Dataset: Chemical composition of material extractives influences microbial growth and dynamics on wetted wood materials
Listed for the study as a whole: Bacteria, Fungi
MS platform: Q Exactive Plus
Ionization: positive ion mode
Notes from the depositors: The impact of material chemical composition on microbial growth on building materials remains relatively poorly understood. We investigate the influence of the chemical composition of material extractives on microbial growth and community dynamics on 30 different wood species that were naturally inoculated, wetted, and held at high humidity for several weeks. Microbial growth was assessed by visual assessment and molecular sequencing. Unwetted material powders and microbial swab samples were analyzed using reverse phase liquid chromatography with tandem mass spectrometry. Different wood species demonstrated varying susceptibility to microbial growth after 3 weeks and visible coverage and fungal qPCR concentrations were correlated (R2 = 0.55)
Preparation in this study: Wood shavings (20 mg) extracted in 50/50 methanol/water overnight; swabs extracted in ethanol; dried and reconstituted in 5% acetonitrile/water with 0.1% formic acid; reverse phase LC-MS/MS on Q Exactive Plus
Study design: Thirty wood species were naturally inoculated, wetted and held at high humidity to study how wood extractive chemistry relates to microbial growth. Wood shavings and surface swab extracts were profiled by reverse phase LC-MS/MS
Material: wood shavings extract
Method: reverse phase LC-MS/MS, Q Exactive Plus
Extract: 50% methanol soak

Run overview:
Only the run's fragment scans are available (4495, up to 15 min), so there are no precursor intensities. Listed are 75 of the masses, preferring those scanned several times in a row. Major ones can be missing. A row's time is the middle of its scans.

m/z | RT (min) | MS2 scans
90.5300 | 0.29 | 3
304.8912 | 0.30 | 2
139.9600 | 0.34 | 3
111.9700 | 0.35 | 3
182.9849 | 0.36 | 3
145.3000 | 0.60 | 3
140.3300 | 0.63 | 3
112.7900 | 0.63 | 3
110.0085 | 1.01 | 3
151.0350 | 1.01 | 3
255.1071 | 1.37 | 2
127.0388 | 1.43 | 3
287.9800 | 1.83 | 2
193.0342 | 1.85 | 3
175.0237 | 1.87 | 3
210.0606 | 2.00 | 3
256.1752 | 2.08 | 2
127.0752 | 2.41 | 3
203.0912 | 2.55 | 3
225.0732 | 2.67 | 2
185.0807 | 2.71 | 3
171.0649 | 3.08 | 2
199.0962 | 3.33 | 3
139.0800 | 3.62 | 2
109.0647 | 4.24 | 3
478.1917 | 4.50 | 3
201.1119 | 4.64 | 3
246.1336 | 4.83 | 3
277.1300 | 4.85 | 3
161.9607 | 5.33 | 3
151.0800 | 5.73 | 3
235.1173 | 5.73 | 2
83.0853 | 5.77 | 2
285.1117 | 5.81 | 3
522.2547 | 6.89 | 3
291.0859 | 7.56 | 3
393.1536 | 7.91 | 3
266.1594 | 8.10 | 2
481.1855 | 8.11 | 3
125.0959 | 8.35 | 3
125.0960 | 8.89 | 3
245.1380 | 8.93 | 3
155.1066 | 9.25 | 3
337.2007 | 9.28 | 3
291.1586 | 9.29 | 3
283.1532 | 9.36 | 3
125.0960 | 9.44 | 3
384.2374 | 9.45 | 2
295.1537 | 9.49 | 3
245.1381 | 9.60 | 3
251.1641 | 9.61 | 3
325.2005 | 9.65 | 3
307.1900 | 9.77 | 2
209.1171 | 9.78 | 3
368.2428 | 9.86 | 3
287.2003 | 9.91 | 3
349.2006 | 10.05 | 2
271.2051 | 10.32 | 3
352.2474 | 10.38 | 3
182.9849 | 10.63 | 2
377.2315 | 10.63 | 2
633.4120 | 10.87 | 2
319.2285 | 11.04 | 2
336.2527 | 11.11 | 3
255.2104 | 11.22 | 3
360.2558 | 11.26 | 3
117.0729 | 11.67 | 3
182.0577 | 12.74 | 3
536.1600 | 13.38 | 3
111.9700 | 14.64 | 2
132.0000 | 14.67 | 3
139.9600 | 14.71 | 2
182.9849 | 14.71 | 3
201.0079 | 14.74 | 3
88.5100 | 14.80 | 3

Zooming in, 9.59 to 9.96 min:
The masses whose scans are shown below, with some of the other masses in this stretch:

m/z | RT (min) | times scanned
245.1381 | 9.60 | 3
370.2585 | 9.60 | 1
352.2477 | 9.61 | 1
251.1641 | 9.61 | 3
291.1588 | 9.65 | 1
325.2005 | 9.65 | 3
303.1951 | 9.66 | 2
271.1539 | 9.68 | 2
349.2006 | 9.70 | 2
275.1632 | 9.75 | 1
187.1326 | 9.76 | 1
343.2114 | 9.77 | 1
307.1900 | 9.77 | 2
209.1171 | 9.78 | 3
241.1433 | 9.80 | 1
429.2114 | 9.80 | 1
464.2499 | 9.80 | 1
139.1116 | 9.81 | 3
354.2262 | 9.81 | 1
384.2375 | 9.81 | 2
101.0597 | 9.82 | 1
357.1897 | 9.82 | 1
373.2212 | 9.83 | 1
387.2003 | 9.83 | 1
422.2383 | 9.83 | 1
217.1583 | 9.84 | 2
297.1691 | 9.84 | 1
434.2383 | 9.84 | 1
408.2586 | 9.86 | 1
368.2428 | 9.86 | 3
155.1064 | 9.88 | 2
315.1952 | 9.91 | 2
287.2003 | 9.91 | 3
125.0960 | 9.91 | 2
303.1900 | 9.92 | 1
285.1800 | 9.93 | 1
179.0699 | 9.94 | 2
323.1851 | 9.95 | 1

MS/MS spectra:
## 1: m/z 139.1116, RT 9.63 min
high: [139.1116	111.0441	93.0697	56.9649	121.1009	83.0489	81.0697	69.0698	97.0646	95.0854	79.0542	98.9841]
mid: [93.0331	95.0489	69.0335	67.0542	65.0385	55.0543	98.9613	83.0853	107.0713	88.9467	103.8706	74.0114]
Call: Ion formula C9H15O+; adduct and structure open.
Assigned peaks:
  139.1116 = precursor
  121.1009 = C9H13+ (H2O lost)
  97.0646 = C6H9O+ (C3H6 lost)
  95.0854 = C7H11+ (C2H4O lost)
  95.0489 = C6H7O+ (C3H8 lost)
  93.0697 = C7H9+ (C2H6O lost)
  83.0853 = C6H11+ (C3H4O lost)
  83.0489 = C5H7O+ (C4H8 lost)
  81.0697 = C6H9+ (C3H6O lost)
  79.0542 = C6H7+ (C3H8O lost)
  69.0698 = C5H9+ (C4H6O lost)
  69.0335 = C4H5O+ (C5H10 lost)
  67.0542 = C5H7+ (C4H8O lost)
  65.0385 = C5H5+ (C4H10O lost)
  55.0543 = C4H7+ (C5H8O lost)

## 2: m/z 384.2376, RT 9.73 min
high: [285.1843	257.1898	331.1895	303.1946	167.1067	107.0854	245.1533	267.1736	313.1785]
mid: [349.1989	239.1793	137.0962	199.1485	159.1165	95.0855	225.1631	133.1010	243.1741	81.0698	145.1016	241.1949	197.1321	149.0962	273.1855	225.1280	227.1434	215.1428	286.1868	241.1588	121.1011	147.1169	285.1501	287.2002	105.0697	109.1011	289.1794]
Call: C20H34NO6+; most likely C20H30O6 as [M+NH4]+. No structure assigned.
Assigned peaks:
  331.1895 = C20H27O4+ (2 H2O + NH3 lost)
  313.1785 = C20H25O3+
  303.1946 = C19H27O3+
  289.1794 = C18H25O3+
  287.2002 = C19H27O2+
  285.1843 = C19H25O2+
  273.1855 = C18H25O2+
  267.1736 = C19H23O+
  257.1898 = C18H25O+
  243.1741 = C17H23O+
  241.1949 = C18H25+
  241.1588 = C17H21O+
  239.1793 = C18H23+
  225.1631 = C17H21+
  199.1485 = C15H19+
  197.1321 = C15H17+
  167.1067 = C10H15O2+
  159.1165 = C12H15+
  149.0962 = C10H13O+
  147.1169 = C11H15+
  145.1016 = C11H13+
  137.0962 = C9H13O+
  133.1010 = C10H13+
  121.1011 = C9H13+
  109.1011 = C8H13+
  107.0854 = C8H11+
  105.0697 = C8H9+
  95.0855 = C7H11+
  81.0698 = C6H9+

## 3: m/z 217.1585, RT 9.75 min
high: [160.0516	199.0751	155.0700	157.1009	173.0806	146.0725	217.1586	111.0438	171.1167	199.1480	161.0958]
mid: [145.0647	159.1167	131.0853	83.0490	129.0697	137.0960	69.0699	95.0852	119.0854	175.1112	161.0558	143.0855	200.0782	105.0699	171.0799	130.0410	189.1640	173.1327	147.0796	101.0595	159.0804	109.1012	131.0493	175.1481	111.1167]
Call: Best ion formula, uncertain: C15H21O+.

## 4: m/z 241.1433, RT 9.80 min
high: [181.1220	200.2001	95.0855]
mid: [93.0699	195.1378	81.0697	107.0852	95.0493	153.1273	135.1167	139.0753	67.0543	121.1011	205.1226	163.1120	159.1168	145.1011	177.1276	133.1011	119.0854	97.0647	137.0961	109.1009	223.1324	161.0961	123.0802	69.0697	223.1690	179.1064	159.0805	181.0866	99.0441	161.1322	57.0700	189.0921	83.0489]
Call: C13H21O4+; most likely C13H20O4 as [M+H]+. No structure assigned.
Assigned peaks:
  223.1324 = C13H19O3+ (H2O lost)
  205.1226 = C13H17O2+ (2 H2O lost)
  195.1378 = C12H19O2+ (CH2O2 lost)
  181.1220 = C11H17O2+ (C2H4O2 lost)
  181.0866 = C10H13O3+ (C3H8O lost)
  179.1064 = C11H15O2+ (C2H6O2 lost)
  177.1276 = C12H17O+ (CH2O2 + H2O lost)
  163.1120 = C11H15O+ (C2H6O3 lost)
  161.1322 = C12H17+ (CH4O4 lost)
  161.0961 = C11H13O+
  159.1168 = C12H15+
  159.0805 = C11H11O+
  153.1273 = C10H17O+ (C3H4O3 lost)
  145.1011 = C11H13+
  139.0753 = C8H11O2+
  137.0961 = C9H13O+
  135.1167 = C10H15+
  133.1011 = C10H13+
  123.0802 = C8H11O+
  121.1011 = C9H13+
  119.0854 = C9H11+
  109.1009 = C8H13+
  107.0852 = C8H11+
  99.0441 = C5H7O2+
  97.0647 = C6H9O+
  95.0855 = C7H11+
  95.0493 = C6H7O+
  93.0699 = C7H9+
  83.0489 = C5H7O+
  81.0697 = C6H9+
  69.0697 = C5H9+
  67.0543 = C5H7+
  57.0700 = C4H9+

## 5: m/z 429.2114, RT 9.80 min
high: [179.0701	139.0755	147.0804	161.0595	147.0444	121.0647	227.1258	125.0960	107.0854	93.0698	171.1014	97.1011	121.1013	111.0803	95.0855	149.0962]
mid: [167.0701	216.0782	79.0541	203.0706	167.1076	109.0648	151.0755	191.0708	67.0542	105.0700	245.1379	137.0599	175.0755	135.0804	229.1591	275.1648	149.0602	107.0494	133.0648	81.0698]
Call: Best ion formula, uncertain: C21H33O9+.
Assigned peaks:
  275.1648 = C17H23O3+
  245.1379 = C12H21O5+
  229.1591 = C16H21O+
  216.0782 = C13H12O3+•
  203.0706 = C12H11O3+
  191.0708 = C11H11O3+
  179.0701 = C10H11O3+
  175.0755 = C11H11O2+
  171.1014 = C9H15O3+
  167.0701 = C9H11O3+
  161.0595 = C10H9O2+
  151.0755 = C9H11O2+
  149.0962 = C10H13O+
  149.0602 = C9H9O2+
  147.0804 = C10H11O+
  147.0444 = C9H7O2+
  139.0755 = C8H11O2+
  137.0599 = C8H9O2+
  135.0804 = C9H11O+
  133.0648 = C9H9O+
  125.0960 = C8H13O+
  121.1013 = C9H13+
  121.0647 = C8H9O+
  111.0803 = C7H11O+
  109.0648 = C7H9O+
  107.0854 = C8H11+
  107.0494 = C7H7O+
  105.0700 = C8H9+
  97.1011 = C7H13+
  95.0855 = C7H11+
  93.0698 = C7H9+
  81.0698 = C6H9+
  79.0541 = C6H7+
  67.0542 = C5H7+

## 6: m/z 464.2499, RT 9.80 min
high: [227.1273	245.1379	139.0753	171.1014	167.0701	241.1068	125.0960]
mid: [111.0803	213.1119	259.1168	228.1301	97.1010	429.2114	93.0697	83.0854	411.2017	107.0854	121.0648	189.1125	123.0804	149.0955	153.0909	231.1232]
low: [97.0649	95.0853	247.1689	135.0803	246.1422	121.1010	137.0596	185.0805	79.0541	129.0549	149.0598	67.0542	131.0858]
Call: Low-mass fragments fit 171.1014 C9H15O3+, 125.0960 C8H13O+, 123.0804 C8H11O+, 121.0648 C8H9O+, 111.0803 C7H11O+, 107.0854 C8H11+, 97.1010 C7H13+, 93.0697 C7H9+, 83.0854 C6H11+. Tentative formulas, best first: C21H38NO10+ 0.28. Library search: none.

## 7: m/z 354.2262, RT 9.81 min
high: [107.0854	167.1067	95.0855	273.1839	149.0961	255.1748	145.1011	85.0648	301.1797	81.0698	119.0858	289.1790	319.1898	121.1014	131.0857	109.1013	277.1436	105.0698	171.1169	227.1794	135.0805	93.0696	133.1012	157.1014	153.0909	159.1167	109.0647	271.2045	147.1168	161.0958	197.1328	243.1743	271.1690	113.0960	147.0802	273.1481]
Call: Best ion formula, uncertain: C19H32NO5+.
Assigned peaks:
  319.1898 = C19H27O4+ (H2O + NH3 lost)
  301.1797 = C19H25O3+ (2 H2O + NH3 lost)
  289.1790 = C18H25O3+
  277.1436 = C16H21O4+
  273.1839 = C18H25O2+
  273.1481 = C17H21O3+
  271.1690 = C18H23O2+
  255.1748 = C18H23O+
  243.1743 = C17H23O+
  227.1794 = C17H23+
  171.1169 = C13H15+
  167.1067 = C10H15O2+
  161.0958 = C11H13O+
  159.1167 = C12H15+
  157.1014 = C12H13+
  153.0909 = C9H13O2+
  149.0961 = C10H13O+
  147.1168 = C11H15+
  147.0802 = C10H11O+
  145.1011 = C11H13+
  135.0805 = C9H11O+
  133.1012 = C10H13+
  131.0857 = C10H11+
  121.1014 = C9H13+
  119.0858 = C9H11+
  113.0960 = C7H13O+
  109.1013 = C8H13+
  109.0647 = C7H9O+
  107.0854 = C8H11+
  105.0698 = C8H9+
  95.0855 = C7H11+
  93.0696 = C7H9+
  85.0648 = C5H9O+
  81.0698 = C6H9+

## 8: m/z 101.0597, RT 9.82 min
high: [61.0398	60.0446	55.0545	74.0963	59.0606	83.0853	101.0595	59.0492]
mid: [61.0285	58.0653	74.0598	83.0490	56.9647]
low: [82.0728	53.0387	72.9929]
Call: Ion formula C5H9O2+; adduct and structure open. Possibly formed in the source. Much of the strong signal is not assigned to this ion.

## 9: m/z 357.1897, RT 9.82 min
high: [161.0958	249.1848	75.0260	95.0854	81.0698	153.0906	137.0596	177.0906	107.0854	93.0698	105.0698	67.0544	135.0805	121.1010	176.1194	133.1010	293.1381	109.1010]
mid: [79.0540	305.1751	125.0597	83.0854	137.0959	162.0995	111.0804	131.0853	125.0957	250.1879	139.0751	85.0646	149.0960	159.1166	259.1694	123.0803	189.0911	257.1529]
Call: Low-mass fragments fit 159.1166 C12H15+, 149.0960 C10H13O+, 137.0959 C9H13O+, 135.0805 C9H11O+, 133.1010 C10H13+, 131.0853 C10H11+, 125.0957 C8H13O+, 125.0597 C7H9O2+, 123.0803 C8H11O+, 121.1010 C9H13+, 111.0804 C7H11O+, 109.1010 C8H13+, 107.0854 C8H11+, 105.0698 C8H9+, 95.0854 C7H11+, 93.0698 C7H9+, 85.0646 C5H9O+, 83.0854 C6H11+, 81.0698 C6H9+, 79.0540 C6H7+, 67.0544 C5H7+. No confident formula. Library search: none.

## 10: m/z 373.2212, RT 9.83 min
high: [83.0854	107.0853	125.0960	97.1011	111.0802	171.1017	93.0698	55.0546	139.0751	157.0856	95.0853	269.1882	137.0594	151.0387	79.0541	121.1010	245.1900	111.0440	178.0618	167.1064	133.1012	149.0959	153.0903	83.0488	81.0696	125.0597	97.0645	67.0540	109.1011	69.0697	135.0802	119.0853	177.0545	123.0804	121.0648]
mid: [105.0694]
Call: Best ion formula, uncertain: C19H33O7+.
Assigned peaks:
  245.1900 = C17H25O+
  178.0618 = C10H10O3+•
  177.0545 = C10H9O3+
  171.1017 = C9H15O3+
  167.1064 = C10H15O2+
  157.0856 = C8H13O3+
  153.0903 = C9H13O2+
  151.0387 = C8H7O3+
  149.0959 = C10H13O+
  139.0751 = C8H11O2+
  137.0594 = C8H9O2+
  135.0802 = C9H11O+
  133.1012 = C10H13+
  125.0960 = C8H13O+
  125.0597 = C7H9O2+
  123.0804 = C8H11O+
  121.1010 = C9H13+
  121.0648 = C8H9O+
  119.0853 = C9H11+
  111.0802 = C7H11O+
  111.0440 = C6H7O2+
  109.1011 = C8H13+
  107.0853 = C8H11+
  105.0694 = C8H9+
  97.1011 = C7H13+
  97.0645 = C6H9O+
  95.0853 = C7H11+
  93.0698 = C7H9+
  83.0854 = C6H11+
  83.0488 = C5H7O+
  81.0696 = C6H9+
  79.0541 = C6H7+
  69.0697 = C5H9+
  67.0540 = C5H7+
  55.0546 = C4H7+

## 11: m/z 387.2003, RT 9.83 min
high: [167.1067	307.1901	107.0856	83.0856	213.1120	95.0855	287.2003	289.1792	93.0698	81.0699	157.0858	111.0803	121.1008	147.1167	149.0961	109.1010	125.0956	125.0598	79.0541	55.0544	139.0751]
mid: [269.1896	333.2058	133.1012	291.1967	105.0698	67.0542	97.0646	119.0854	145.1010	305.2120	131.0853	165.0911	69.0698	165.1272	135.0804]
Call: C19H31O8+; most likely C19H30O8 as [M+H]+. No structure assigned.
Assigned peaks:
  307.1901 = C18H27O4+ (CH4O4 lost)
  289.1792 = C18H25O3+
  213.1120 = C11H17O4+
  167.1067 = C10H15O2+
  165.1272 = C11H17O+
  165.0911 = C10H13O2+
  157.0858 = C8H13O3+
  149.0961 = C10H13O+
  147.1167 = C11H15+
  145.1010 = C11H13+
  139.0751 = C8H11O2+
  135.0804 = C9H11O+
  133.1012 = C10H13+
  131.0853 = C10H11+
  125.0956 = C8H13O+
  125.0598 = C7H9O2+
  121.1008 = C9H13+
  119.0854 = C9H11+
  111.0803 = C7H11O+
  109.1010 = C8H13+
  107.0856 = C8H11+
  105.0698 = C8H9+
  97.0646 = C6H9O+
  95.0855 = C7H11+
  93.0698 = C7H9+
  83.0856 = C6H11+
  81.0699 = C6H9+
  79.0541 = C6H7+
  69.0698 = C5H9+
  67.0542 = C5H7+
  55.0544 = C4H7+

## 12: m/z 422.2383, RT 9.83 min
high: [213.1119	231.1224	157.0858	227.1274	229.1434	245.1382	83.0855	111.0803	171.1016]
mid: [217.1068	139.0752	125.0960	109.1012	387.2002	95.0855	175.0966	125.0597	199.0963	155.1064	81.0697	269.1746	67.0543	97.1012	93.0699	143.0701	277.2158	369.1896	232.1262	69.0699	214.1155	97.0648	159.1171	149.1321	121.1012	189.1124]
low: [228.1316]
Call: Best ion formula, uncertain: C19H36NO9+.
Assigned peaks:
  387.2002 = C19H31O8+ (H2O + NH3 lost)
  369.1896 = C19H29O7+ (2 H2O + NH3 lost)
  277.2158 = C18H29O2+
  269.1746 = C15H25O4+
  245.1382 = C12H21O5+
  231.1224 = C11H19O5+
  229.1434 = C12H21O4+
  227.1274 = C12H19O4+
  217.1068 = C10H17O5+
  213.1119 = C11H17O4+
  199.0963 = C10H15O4+
  189.1124 = C9H17O4+
  175.0966 = C8H15O4+
  171.1016 = C9H15O3+
  159.1171 = C12H15+
  157.0858 = C8H13O3+
  155.1064 = C9H15O2+
  149.1321 = C11H17+
  143.0701 = C7H11O3+
  139.0752 = C8H11O2+
  125.0960 = C8H13O+
  125.0597 = C7H9O2+
  121.1012 = C9H13+
  111.0803 = C7H11O+
  109.1012 = C8H13+
  97.1012 = C7H13+
  97.0648 = C6H9O+
  95.0855 = C7H11+
  93.0699 = C7H9+
  83.0855 = C6H11+
  81.0697 = C6H9+
  69.0699 = C5H9+
  67.0543 = C5H7+

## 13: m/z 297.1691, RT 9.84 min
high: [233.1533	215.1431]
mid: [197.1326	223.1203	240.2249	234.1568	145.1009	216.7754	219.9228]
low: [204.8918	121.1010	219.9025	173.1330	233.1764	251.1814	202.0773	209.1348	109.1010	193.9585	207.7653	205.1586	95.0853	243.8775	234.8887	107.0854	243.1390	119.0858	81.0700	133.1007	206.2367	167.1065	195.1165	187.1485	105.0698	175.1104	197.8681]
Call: Neutral losses: CH2O2 + H2O to 233.1533. Tentative formulas, best first: C16H25O5+ 0.53. Top candidate: [M+H]+ of C16H24O5. If C16H25O5+: fragments: 233.1533 C15H21O2+, 215.1431 C15H19O+, 197.1326 C15H17+, 173.1330 C13H17+, 145.1009 C11H13+, 121.1010 C9H13+. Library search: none.

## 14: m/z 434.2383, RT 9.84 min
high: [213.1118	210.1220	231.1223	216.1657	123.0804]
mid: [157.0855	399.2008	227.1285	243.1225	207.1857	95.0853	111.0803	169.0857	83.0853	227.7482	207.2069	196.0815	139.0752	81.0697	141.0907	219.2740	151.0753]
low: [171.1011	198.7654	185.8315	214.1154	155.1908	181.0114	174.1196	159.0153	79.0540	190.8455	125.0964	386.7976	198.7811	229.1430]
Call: Neutral losses: H2O + NH3 to 399.2008. Low-mass fragments fit 157.0855 C8H13O3+, 141.0907 C8H13O2+, 123.0804 C8H11O+, 111.0803 C7H11O+, 95.0853 C7H11+, 83.0853 C6H11+, 81.0697 C6H9+. No confident formula. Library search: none.

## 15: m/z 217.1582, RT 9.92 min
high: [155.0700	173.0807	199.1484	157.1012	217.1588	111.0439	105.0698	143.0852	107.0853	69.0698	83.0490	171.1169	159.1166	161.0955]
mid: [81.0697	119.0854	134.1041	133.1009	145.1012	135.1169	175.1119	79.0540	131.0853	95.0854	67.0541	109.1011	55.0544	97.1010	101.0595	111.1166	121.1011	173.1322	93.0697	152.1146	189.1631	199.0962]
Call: Ion formula C15H21O+; adduct and structure open.
Assigned peaks:
  217.1588 = precursor
  199.1484 = C15H19+ (H2O lost)
  189.1631 = C14H21+ (CO lost)
  175.1119 = C12H15O+ (C3H6 lost)
  173.1322 = C13H17+ (C2H4O lost)
  171.1169 = C13H15+ (C2H6O lost)
  161.0955 = C11H13O+ (C4H8 lost)
  159.1166 = C12H15+ (C3H6O lost)
  157.1012 = C12H13+ (C3H8O lost)
  145.1012 = C11H13+ (C4H8O lost)
  143.0852 = C11H11+ (C4H10O lost)
  135.1169 = C10H15+ (C5H6O lost)
  133.1009 = C10H13+ (C5H8O lost)
  131.0853 = C10H11+ (C5H10O lost)
  121.1011 = C9H13+ (C6H8O lost)
  119.0854 = C9H11+ (C6H10O lost)
  111.1166 = C8H15+
  109.1011 = C8H13+
  107.0853 = C8H11+
  105.0698 = C8H9+
  97.1010 = C7H13+
  95.0854 = C7H11+
  93.0697 = C7H9+
  83.0490 = C5H7O+
  81.0697 = C6H9+
  79.0540 = C6H7+
  69.0698 = C5H9+
  67.0541 = C5H7+
  55.0544 = C4H7+

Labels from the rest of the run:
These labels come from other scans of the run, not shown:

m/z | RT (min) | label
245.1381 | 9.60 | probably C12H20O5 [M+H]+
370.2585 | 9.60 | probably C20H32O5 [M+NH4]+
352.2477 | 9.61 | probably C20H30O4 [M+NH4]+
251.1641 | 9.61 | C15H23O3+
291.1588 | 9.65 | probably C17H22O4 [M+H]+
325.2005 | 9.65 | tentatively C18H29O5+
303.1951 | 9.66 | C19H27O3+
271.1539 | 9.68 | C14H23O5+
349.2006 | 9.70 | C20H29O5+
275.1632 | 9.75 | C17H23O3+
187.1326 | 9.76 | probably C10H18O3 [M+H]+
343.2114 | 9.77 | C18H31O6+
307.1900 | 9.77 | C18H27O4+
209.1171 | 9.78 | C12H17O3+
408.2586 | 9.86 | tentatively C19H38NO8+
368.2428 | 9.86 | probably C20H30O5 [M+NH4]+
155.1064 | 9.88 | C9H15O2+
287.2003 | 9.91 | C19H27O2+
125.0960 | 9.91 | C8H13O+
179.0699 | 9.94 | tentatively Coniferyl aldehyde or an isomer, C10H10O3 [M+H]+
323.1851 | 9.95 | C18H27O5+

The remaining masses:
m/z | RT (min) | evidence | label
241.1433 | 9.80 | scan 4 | probably C13H20O4 [M+H]+
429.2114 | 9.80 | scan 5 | tentatively C21H33O9+
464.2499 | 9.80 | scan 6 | not assigned
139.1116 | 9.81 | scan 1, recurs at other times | C9H15O+ (perhaps background, or a peak's tail)
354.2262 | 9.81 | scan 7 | tentatively C19H32NO5+
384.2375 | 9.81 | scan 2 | probably C20H30O6 [M+NH4]+
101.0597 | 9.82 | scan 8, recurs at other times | probably C5H9O2+ (the spectrum may be mixed) (perhaps background, or a peak's tail)
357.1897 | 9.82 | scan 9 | not assigned
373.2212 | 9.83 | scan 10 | tentatively C19H33O7+
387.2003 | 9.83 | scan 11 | probably C19H30O8 [M+H]+
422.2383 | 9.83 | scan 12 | tentatively C19H36NO9+
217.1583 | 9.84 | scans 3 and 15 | tentatively C15H21O+
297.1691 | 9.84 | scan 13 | not assigned
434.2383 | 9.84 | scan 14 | not assigned
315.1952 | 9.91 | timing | probably [M+H-2H2O]+ of the molecule that gives 368.2428 (C20H30O5)
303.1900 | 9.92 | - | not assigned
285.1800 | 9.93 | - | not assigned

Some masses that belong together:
- At 9.86 min, 2 masses probably come from one molecule, C20H30O5: 368.2428 [M+NH4]+ and 315.1952 [M+H-2H2O]+.